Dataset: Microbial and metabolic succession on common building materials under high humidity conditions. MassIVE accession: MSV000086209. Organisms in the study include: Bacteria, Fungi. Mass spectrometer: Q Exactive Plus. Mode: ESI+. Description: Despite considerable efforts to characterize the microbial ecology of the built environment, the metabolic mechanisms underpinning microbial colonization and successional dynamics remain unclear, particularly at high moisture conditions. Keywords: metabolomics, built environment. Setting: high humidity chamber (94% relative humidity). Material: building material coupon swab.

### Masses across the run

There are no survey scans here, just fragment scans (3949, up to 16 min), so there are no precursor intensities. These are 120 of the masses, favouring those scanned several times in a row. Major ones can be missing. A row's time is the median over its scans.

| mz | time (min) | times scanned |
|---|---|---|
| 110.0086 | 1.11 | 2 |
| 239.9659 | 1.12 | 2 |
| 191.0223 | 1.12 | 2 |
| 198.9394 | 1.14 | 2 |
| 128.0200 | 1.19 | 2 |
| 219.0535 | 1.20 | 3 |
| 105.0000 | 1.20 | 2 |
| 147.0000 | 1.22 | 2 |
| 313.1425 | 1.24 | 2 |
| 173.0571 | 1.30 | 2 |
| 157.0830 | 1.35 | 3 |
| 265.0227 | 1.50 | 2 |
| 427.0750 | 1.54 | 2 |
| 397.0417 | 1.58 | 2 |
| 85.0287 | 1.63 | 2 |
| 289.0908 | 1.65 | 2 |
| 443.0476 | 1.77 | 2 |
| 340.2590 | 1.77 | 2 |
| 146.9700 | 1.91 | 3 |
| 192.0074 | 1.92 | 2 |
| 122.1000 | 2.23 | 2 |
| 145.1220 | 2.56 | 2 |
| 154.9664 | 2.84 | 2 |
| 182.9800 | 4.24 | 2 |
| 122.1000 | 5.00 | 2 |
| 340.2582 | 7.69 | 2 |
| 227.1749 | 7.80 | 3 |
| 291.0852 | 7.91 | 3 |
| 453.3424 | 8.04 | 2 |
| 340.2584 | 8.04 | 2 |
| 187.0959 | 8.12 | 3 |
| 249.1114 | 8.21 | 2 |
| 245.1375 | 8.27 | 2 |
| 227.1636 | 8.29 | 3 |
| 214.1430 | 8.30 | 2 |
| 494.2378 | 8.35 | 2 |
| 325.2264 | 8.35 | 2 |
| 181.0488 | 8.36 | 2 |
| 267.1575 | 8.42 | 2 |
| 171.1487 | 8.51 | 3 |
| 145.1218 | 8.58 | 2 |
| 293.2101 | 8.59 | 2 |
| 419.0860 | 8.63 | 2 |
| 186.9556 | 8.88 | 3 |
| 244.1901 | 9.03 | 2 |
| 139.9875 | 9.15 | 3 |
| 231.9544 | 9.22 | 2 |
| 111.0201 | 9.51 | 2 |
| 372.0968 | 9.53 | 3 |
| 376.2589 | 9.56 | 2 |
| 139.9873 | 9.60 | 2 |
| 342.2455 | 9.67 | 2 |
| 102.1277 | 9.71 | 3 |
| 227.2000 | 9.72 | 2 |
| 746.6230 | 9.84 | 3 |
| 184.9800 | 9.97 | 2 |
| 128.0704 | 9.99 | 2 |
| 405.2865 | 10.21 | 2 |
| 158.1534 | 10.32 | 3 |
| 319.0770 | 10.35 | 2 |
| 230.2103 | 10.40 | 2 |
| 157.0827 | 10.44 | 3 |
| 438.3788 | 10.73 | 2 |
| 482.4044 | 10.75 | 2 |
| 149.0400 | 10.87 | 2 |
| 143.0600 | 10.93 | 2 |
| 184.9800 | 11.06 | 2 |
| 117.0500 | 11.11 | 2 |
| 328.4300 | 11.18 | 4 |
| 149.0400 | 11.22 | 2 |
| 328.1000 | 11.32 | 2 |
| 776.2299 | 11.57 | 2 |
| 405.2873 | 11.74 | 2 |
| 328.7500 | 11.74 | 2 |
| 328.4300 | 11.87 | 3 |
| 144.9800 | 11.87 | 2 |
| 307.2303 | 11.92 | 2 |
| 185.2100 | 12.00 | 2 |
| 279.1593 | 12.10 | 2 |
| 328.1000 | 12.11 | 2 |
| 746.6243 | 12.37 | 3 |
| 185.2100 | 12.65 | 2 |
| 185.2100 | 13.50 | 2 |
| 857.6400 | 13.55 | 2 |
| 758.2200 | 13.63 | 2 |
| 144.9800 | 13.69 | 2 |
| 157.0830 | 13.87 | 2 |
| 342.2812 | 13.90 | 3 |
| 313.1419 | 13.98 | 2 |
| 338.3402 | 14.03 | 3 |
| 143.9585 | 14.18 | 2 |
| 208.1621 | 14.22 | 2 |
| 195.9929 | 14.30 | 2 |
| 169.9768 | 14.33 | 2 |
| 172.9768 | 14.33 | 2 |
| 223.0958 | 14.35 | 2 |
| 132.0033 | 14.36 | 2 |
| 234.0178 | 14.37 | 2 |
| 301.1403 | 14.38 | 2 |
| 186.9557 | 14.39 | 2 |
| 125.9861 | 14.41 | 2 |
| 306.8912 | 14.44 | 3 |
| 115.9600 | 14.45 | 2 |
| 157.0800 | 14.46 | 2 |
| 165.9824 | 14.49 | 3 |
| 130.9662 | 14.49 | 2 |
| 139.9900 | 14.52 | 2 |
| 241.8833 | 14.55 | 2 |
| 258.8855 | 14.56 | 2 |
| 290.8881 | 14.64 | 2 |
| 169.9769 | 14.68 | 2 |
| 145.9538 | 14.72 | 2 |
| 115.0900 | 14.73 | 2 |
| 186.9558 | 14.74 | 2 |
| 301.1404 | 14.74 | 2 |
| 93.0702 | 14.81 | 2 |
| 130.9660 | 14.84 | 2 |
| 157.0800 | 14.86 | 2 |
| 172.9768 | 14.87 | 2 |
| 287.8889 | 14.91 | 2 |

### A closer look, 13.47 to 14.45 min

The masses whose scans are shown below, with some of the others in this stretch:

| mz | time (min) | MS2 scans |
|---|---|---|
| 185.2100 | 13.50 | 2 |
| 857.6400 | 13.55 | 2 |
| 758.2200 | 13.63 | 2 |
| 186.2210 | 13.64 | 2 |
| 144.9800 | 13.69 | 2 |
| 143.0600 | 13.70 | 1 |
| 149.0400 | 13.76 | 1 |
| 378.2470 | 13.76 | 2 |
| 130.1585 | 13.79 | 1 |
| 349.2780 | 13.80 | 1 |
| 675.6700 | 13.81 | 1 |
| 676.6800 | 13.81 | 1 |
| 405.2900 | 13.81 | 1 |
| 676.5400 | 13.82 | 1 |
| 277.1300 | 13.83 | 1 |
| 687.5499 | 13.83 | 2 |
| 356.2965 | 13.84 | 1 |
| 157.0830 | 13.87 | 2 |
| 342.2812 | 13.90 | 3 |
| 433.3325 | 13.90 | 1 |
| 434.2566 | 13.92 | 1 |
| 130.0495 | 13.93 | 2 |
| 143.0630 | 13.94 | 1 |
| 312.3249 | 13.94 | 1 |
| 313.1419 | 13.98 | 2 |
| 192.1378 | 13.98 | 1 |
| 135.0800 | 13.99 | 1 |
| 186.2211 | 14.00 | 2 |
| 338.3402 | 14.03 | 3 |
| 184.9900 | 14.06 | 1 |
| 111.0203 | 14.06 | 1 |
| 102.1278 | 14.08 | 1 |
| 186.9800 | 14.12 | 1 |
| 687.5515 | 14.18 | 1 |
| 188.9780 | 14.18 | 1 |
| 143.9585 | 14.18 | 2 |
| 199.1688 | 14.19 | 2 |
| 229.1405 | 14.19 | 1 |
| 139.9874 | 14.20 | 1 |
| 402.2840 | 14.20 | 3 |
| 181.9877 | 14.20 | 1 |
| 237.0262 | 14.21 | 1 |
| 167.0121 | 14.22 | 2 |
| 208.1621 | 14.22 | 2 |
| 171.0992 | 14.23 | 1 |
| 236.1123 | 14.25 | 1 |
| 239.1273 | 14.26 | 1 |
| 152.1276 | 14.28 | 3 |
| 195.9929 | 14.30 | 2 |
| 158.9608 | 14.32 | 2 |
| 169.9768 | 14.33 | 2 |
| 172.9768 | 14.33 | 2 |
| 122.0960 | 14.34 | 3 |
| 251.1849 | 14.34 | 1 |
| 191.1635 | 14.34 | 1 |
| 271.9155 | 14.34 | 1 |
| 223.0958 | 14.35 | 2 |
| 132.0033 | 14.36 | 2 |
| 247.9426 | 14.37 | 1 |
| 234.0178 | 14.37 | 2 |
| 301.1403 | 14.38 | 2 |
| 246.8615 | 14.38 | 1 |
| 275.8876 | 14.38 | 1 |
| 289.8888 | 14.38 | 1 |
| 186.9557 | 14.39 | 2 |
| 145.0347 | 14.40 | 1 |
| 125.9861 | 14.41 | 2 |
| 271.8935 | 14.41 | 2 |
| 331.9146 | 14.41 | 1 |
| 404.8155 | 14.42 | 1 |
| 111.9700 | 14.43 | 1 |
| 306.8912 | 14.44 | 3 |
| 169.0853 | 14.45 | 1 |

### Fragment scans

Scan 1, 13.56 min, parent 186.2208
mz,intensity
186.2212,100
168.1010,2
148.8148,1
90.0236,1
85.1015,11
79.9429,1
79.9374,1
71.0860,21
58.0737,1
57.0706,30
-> Ion formula C12H28N+; adduct and structure open. Class: Organonitrogen compounds.
Fragment ions: 57.0706: C4H9+; 71.0860: C5H11+; 85.1015: C6H13+; 186.2212: C12H28N+ precursor

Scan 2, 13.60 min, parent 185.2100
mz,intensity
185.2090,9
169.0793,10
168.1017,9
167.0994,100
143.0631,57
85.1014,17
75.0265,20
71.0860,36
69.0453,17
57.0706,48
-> Not annotated.

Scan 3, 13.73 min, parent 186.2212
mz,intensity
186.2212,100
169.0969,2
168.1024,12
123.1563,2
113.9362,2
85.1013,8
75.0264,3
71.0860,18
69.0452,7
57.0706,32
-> Ion formula C12H28N+; adduct and structure open. Class: Organonitrogen compounds.
Fragment ions: 57.0706: C4H9+; 71.0860: C5H11+; 85.1013: C6H13+; 186.2212: C12H28N+ precursor

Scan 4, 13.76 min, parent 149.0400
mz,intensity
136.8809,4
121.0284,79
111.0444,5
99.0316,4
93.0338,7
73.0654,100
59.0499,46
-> Fragments with one fitting formula: 73.0654 C4H9O+, 59.0499 C3H7O+.

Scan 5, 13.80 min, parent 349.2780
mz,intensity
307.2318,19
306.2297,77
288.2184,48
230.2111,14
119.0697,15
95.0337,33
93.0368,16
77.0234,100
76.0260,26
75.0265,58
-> Fragments with one fitting formula: 119.0697 C5H11O3+, 77.0234 C2H5O3+.

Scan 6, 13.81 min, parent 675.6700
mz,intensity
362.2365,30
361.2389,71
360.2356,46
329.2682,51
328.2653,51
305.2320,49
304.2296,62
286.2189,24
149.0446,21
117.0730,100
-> Best ion formula, uncertain: C44H87N2O2+. This scan alone may not settle the call.

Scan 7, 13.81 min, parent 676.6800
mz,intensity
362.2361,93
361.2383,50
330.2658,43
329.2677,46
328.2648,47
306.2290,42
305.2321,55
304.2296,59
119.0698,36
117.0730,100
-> Fragments with one fitting formula: 119.0698 C5H11O3+.

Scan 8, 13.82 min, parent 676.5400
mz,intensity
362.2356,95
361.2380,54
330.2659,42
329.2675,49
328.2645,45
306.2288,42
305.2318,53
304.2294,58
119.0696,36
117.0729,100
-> Fragments with one fitting formula: 119.0696 C5H11O3+.

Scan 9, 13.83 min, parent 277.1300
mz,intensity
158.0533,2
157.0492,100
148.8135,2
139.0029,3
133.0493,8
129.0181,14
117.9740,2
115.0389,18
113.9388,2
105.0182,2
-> Triethyl citrate, CCOC(=O)CC(O)(CC(=O)OCC)C(=O)OCC; C12H20O7, [M+H]+. No standard was run. Class: Carboxylic acids and derivatives.
Fragment ions: 115.0389: C5H7O3+; 129.0181: C5H5O4+; 133.0493: C5H9O4+; 157.0492: C7H9O4+
Ranked candidates for C12H20O7 [M+H]+: Triethyl citrate, CCOC(=O)CC(O)(CC(=O)OCC)C(=O)OCC 93%; not listed 7%

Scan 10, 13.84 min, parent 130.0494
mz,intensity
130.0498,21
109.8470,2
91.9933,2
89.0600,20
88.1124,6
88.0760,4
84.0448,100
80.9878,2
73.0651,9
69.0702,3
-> Likely formula C5H7NO3 ([M+H]+, ion C5H8NO3+).
Fragment ions: 84.0448: C4H6NO+; 130.0498: C5H8NO3+ precursor
Ranked candidates for C5H7NO3 [M+H]+: Pyroglutamic acid, O=C1CCC(C(=O)O)N1 17%; not listed 83%

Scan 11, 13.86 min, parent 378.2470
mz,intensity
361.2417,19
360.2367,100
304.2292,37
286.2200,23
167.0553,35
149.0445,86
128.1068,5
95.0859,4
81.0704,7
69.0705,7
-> Precursor loses H2O to 360.2367. Fragments with one fitting formula: 81.0704 C6H9+, 69.0705 C5H9+.

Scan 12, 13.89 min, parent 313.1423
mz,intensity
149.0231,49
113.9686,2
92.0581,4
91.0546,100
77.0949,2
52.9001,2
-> [M+H]+ of C19H20O4: Benzyl butyl phthalate, CCCCOC(=O)c1ccccc1C(=O)OCc1ccccc1, or an isomer much like it. Class: Benzene and substituted derivatives.
Fragment ions: 91.0546: C7H7+; 149.0231: C8H5O3+
Ranked candidates for C19H20O4 [M+H]+: Benzyl butyl phthalate, CCCCOC(=O)c1ccccc1C(=O)OCc1ccccc1 48%; not listed 52%

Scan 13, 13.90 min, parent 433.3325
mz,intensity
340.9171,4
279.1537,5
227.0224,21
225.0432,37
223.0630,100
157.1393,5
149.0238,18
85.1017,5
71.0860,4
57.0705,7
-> Best ion formula, uncertain: C27H45O4+. The call may need more than this one scan. Some main peaks are unassigned, so the spectrum may be mixed.

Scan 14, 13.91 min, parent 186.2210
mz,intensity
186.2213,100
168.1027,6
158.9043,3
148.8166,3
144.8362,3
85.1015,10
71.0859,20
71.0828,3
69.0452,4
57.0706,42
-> Ion formula C12H28N+; adduct and structure open.
Fragment ions: 57.0706: C4H9+; 71.0859: C5H11+; 85.1015: C6H13+; 186.2213: C12H28N+ precursor

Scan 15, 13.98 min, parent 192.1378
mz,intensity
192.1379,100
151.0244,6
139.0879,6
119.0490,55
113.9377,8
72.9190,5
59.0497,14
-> Ion formula C12H18NO+; adduct and structure open. Class: Benzene and substituted derivatives.
Fragment ions: 59.0497: C3H7O+; 119.0490: C8H7O+; 192.1379: C12H18NO+ precursor

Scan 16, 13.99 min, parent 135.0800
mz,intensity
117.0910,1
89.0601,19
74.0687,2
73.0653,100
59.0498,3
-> Ion formula C9H11O+; adduct and structure open.

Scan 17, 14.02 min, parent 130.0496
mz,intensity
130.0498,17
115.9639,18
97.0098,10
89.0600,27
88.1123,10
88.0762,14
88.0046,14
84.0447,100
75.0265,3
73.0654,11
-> Likely formula C5H7NO3 ([M+H]+, ion C5H8NO3+).
Fragment ions: 84.0447: C4H6NO+; 130.0498: C5H8NO3+ precursor

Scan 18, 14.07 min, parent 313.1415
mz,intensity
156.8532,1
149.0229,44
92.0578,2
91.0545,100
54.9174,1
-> [M+H]+ of C19H20O4: Benzyl butyl phthalate, CCCCOC(=O)c1ccccc1C(=O)OCc1ccccc1, or an isomer much like it. Class: Benzene and substituted derivatives.
Fragment ions: 91.0545: C7H7+; 149.0229: C8H5O3+
Ranked candidates for C19H20O4 [M+H]+: Benzyl butyl phthalate, CCCCOC(=O)c1ccccc1C(=O)OCc1ccccc1 47%; not listed 53%

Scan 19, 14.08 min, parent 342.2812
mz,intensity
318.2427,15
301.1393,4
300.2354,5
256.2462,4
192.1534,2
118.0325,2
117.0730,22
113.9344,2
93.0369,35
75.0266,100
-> Candidate ion formulas, none certain: C20H40NOS+, score 0.25.

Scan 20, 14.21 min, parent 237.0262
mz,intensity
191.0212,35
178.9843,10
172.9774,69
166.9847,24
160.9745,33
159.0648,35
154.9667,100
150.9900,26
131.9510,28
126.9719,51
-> Likely inorganic or metal-containing ion.

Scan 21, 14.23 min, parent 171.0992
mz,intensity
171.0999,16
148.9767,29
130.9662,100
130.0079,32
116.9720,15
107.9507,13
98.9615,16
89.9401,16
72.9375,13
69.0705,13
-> Best ion formula, uncertain: C7H16NaO3+. Another ion of the same compound would help confirm this. Some main peaks are unassigned, so the spectrum may be mixed.

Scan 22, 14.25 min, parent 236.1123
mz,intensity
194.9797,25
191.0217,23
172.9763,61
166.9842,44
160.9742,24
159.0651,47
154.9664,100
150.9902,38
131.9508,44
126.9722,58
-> Likely formula C9H14O6 ([M+NH4]+, ion C9H18NO6+). Some main peaks are unassigned, so the spectrum may be mixed.

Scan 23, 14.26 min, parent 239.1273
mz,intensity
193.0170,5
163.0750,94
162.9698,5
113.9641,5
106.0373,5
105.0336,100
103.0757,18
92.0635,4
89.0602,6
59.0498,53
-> Likely formula C13H18O4 ([M+H]+, ion C13H19O4+).
Fragment ions: 59.0498: C3H7O+; 89.0602: C4H9O2+; 103.0757: C5H11O2+; 105.0336: C7H5O+; 163.0750: C10H11O2+
Ranked candidates for C13H18O4 [M+H]+: 2-[2-(2-methoxyethoxy)ethoxy]-1-phenylethanone, COCCOCCOCC(=O)c1ccccc1 14%; 1-(2-hydroxypropoxy)propan-2-yl benzoate, CC(O)COCC(C)OC(=O)c1ccccc1 9%; not listed 77%

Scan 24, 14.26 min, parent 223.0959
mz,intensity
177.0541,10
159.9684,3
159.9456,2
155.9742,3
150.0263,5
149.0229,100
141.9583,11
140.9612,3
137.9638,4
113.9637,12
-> Diethyl phthalate, CCOC(=O)c1ccccc1C(=O)OCC; C12H14O4, [M+H]+. No standard was run. Class: Benzene and substituted derivatives.
Fragment ions: 149.0229: C8H5O3+; 177.0541: C10H9O3+
Ranked candidates for C12H14O4 [M+H]+: Diethyl phthalate, CCOC(=O)c1ccccc1C(=O)OCC 95%; not listed 5%

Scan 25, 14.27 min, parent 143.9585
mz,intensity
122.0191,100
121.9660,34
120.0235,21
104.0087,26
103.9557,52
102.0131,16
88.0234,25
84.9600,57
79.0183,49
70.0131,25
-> Likely inorganic or metal-containing ion. This scan alone may not settle the call.

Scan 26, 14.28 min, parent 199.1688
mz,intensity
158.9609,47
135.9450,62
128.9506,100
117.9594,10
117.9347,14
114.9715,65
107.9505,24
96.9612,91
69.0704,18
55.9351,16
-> Best ion formula, uncertain: C12H23O2+. Some main peaks are unassigned, so the spectrum may be mixed.

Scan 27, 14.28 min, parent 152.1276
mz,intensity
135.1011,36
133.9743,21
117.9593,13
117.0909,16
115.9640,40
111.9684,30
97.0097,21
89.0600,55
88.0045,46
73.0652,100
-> Tentatively 2-(2-Ethoxyethoxy)ethanol, CCOCCOCCO (C6H14O3, [M+NH4]+). Class: Organooxygen compounds.
Fragment ions: 73.0652: C4H9O+; 89.0600: C4H9O2+; 117.0909: C6H13O2+; 135.1011: C6H15O3+
Ranked candidates for C6H14O3 [M+NH4]+: 2-(2-Ethoxyethoxy)ethanol, CCOCCOCCO 65%; not listed 35%

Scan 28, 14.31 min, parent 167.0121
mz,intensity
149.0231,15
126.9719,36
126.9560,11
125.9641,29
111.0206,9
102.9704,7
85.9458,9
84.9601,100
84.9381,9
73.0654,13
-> Likely inorganic or metal-containing ion. This scan alone may not settle the call.

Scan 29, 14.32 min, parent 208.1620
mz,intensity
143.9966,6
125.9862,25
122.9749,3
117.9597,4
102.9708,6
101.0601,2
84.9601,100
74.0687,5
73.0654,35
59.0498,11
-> Ion formula C10H23O4+; adduct and structure open. The selected precursor is its M+1 isotope peak.

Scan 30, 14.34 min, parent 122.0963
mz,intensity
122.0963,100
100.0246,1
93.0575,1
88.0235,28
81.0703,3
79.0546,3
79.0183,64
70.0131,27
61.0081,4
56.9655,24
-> Best ion formula, uncertain: C8H12N+. The call may need more than this one scan. Some main peaks are unassigned, so the spectrum may be mixed.

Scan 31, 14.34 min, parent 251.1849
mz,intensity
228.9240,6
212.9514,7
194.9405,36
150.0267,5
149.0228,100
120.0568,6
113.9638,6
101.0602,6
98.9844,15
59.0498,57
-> Best ion formula, uncertain: C12H27O5+. The call may need more than this one scan. Some main peaks are unassigned, so the spectrum may be mixed.

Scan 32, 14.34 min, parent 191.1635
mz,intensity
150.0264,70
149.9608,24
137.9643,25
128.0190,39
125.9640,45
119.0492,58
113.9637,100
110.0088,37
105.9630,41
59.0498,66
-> Ion formula C10H23O3+; adduct and structure open. This scan alone may not settle the call. Some main peaks are unassigned, so the spectrum may be mixed.

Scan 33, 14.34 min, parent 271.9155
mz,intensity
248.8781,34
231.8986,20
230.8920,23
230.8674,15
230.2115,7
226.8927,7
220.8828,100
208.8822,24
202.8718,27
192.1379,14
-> Likely inorganic or metal-containing ion.

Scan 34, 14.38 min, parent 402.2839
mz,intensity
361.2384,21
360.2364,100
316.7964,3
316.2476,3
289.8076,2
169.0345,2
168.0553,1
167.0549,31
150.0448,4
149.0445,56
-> Likely siloxane background ion.

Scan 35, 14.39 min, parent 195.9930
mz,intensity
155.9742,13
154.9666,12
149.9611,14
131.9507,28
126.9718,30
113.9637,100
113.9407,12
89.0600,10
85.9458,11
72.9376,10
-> Likely inorganic or metal-containing ion.

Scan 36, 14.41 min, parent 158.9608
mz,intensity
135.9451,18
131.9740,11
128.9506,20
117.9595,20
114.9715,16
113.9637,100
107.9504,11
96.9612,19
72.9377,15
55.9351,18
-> Likely inorganic or metal-containing ion.

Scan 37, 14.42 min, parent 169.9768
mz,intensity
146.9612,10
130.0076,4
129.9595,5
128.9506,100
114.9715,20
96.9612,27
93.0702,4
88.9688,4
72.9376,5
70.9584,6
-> Likely iron adduct ion: FeC4H6N2O2+.

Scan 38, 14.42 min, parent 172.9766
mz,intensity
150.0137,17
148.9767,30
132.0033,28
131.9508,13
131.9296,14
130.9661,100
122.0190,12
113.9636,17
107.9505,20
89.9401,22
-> Likely inorganic or metal-containing ion.

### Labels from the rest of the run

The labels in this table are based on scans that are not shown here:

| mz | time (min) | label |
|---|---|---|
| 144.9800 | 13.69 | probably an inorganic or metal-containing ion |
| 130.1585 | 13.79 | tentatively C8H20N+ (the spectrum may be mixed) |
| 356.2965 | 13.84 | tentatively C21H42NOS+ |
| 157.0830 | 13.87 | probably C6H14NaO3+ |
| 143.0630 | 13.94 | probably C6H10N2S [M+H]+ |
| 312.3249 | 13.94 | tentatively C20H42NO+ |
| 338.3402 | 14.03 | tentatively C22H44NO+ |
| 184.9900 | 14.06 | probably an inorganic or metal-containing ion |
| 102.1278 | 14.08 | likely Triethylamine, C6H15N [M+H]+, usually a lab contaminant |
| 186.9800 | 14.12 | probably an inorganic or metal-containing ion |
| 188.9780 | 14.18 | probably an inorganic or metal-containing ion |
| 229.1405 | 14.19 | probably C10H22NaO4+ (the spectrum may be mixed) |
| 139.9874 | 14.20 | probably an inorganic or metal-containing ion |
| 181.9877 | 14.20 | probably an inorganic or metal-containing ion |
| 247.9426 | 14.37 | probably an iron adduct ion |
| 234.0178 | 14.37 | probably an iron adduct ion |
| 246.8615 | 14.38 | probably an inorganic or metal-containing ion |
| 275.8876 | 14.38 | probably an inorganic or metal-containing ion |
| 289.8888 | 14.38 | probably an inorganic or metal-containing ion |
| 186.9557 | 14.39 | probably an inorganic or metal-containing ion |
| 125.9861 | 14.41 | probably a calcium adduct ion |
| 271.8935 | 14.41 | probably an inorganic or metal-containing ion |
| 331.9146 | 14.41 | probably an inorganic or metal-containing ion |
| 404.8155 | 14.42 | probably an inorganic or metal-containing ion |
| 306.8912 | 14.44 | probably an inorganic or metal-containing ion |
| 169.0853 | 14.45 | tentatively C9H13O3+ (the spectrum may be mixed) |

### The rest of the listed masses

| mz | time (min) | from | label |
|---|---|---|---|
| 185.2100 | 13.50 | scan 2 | unknown |
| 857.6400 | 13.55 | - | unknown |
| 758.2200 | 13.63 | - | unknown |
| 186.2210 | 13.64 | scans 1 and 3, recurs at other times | C12H28N+ (perhaps background, or a peak's tail) |
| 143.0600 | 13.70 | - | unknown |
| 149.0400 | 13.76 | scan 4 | unknown |
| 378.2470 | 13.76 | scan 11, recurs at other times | unknown (perhaps background, or a peak's tail) |
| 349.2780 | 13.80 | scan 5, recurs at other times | unknown (perhaps background, or a peak's tail) |
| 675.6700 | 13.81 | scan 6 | tentatively C44H87N2O2+ |
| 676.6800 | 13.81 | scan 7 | unknown |
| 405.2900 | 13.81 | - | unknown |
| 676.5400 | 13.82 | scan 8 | unknown |
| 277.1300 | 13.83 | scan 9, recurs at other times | Triethyl citrate, C12H20O7 [M+H]+, usually a lab contaminant (perhaps background, or a peak's tail) |
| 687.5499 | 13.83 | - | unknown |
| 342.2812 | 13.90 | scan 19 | unknown |
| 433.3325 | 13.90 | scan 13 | tentatively C27H45O4+ (the spectrum may be mixed) |
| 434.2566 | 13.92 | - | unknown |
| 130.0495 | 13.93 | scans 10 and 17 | probably C5H7NO3 [M+H]+ |
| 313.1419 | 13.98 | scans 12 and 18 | Benzyl butyl phthalate or an isomer, C19H20O4 [M+H]+, usually a lab contaminant |
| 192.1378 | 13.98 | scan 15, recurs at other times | C12H18NO+ (perhaps background, or a peak's tail) |
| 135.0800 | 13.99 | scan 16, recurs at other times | probably C9H11O+ (perhaps background, or a peak's tail) |
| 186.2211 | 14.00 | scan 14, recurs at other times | C12H28N+ (perhaps background, or a peak's tail) |
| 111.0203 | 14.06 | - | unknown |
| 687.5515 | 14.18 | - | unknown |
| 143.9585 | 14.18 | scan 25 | probably an inorganic or metal-containing ion |
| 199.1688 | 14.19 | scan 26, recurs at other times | tentatively C12H23O2+ (the spectrum may be mixed) (perhaps background, or a peak's tail) |
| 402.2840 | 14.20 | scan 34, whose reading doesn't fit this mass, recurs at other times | unknown (perhaps background, or a peak's tail) |
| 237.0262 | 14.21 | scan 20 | probably an inorganic or metal-containing ion |
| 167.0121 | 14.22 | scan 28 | probably an inorganic or metal-containing ion |
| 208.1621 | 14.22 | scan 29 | perhaps an isotope peak of C10H23O4+ |
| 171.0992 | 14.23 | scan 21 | tentatively C7H16NaO3+ (the spectrum may be mixed) |
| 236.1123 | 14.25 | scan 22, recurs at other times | probably C9H14O6 [M+NH4]+ (the spectrum may be mixed) (perhaps background, or a peak's tail) |
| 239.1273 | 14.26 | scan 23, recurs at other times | probably C13H18O4 [M+H]+ (perhaps background, or a peak's tail) |
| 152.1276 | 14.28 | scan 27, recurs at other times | tentatively 2-(2-Ethoxyethoxy)ethanol, C6H14O3 [M+NH4]+, usually a lab contaminant (perhaps background, or a peak's tail) |
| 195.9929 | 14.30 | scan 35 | probably an inorganic or metal-containing ion |
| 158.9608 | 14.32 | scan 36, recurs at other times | probably an inorganic or metal-containing ion (perhaps background, or a peak's tail) |
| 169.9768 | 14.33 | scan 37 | probably an iron adduct ion |
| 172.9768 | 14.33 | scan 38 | probably an inorganic or metal-containing ion |
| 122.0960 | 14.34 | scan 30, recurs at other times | tentatively C8H12N+ (the spectrum may be mixed) (perhaps background, or a peak's tail) |
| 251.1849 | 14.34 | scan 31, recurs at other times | tentatively C12H27O5+ (the spectrum may be mixed) (perhaps background, or a peak's tail) |
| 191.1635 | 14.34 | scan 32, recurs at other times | probably C10H23O3+ (the spectrum may be mixed) (perhaps background, or a peak's tail) |
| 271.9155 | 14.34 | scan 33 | probably an inorganic or metal-containing ion |
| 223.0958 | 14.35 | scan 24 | Diethyl phthalate, C12H14O4 [M+H]+, usually a lab contaminant |
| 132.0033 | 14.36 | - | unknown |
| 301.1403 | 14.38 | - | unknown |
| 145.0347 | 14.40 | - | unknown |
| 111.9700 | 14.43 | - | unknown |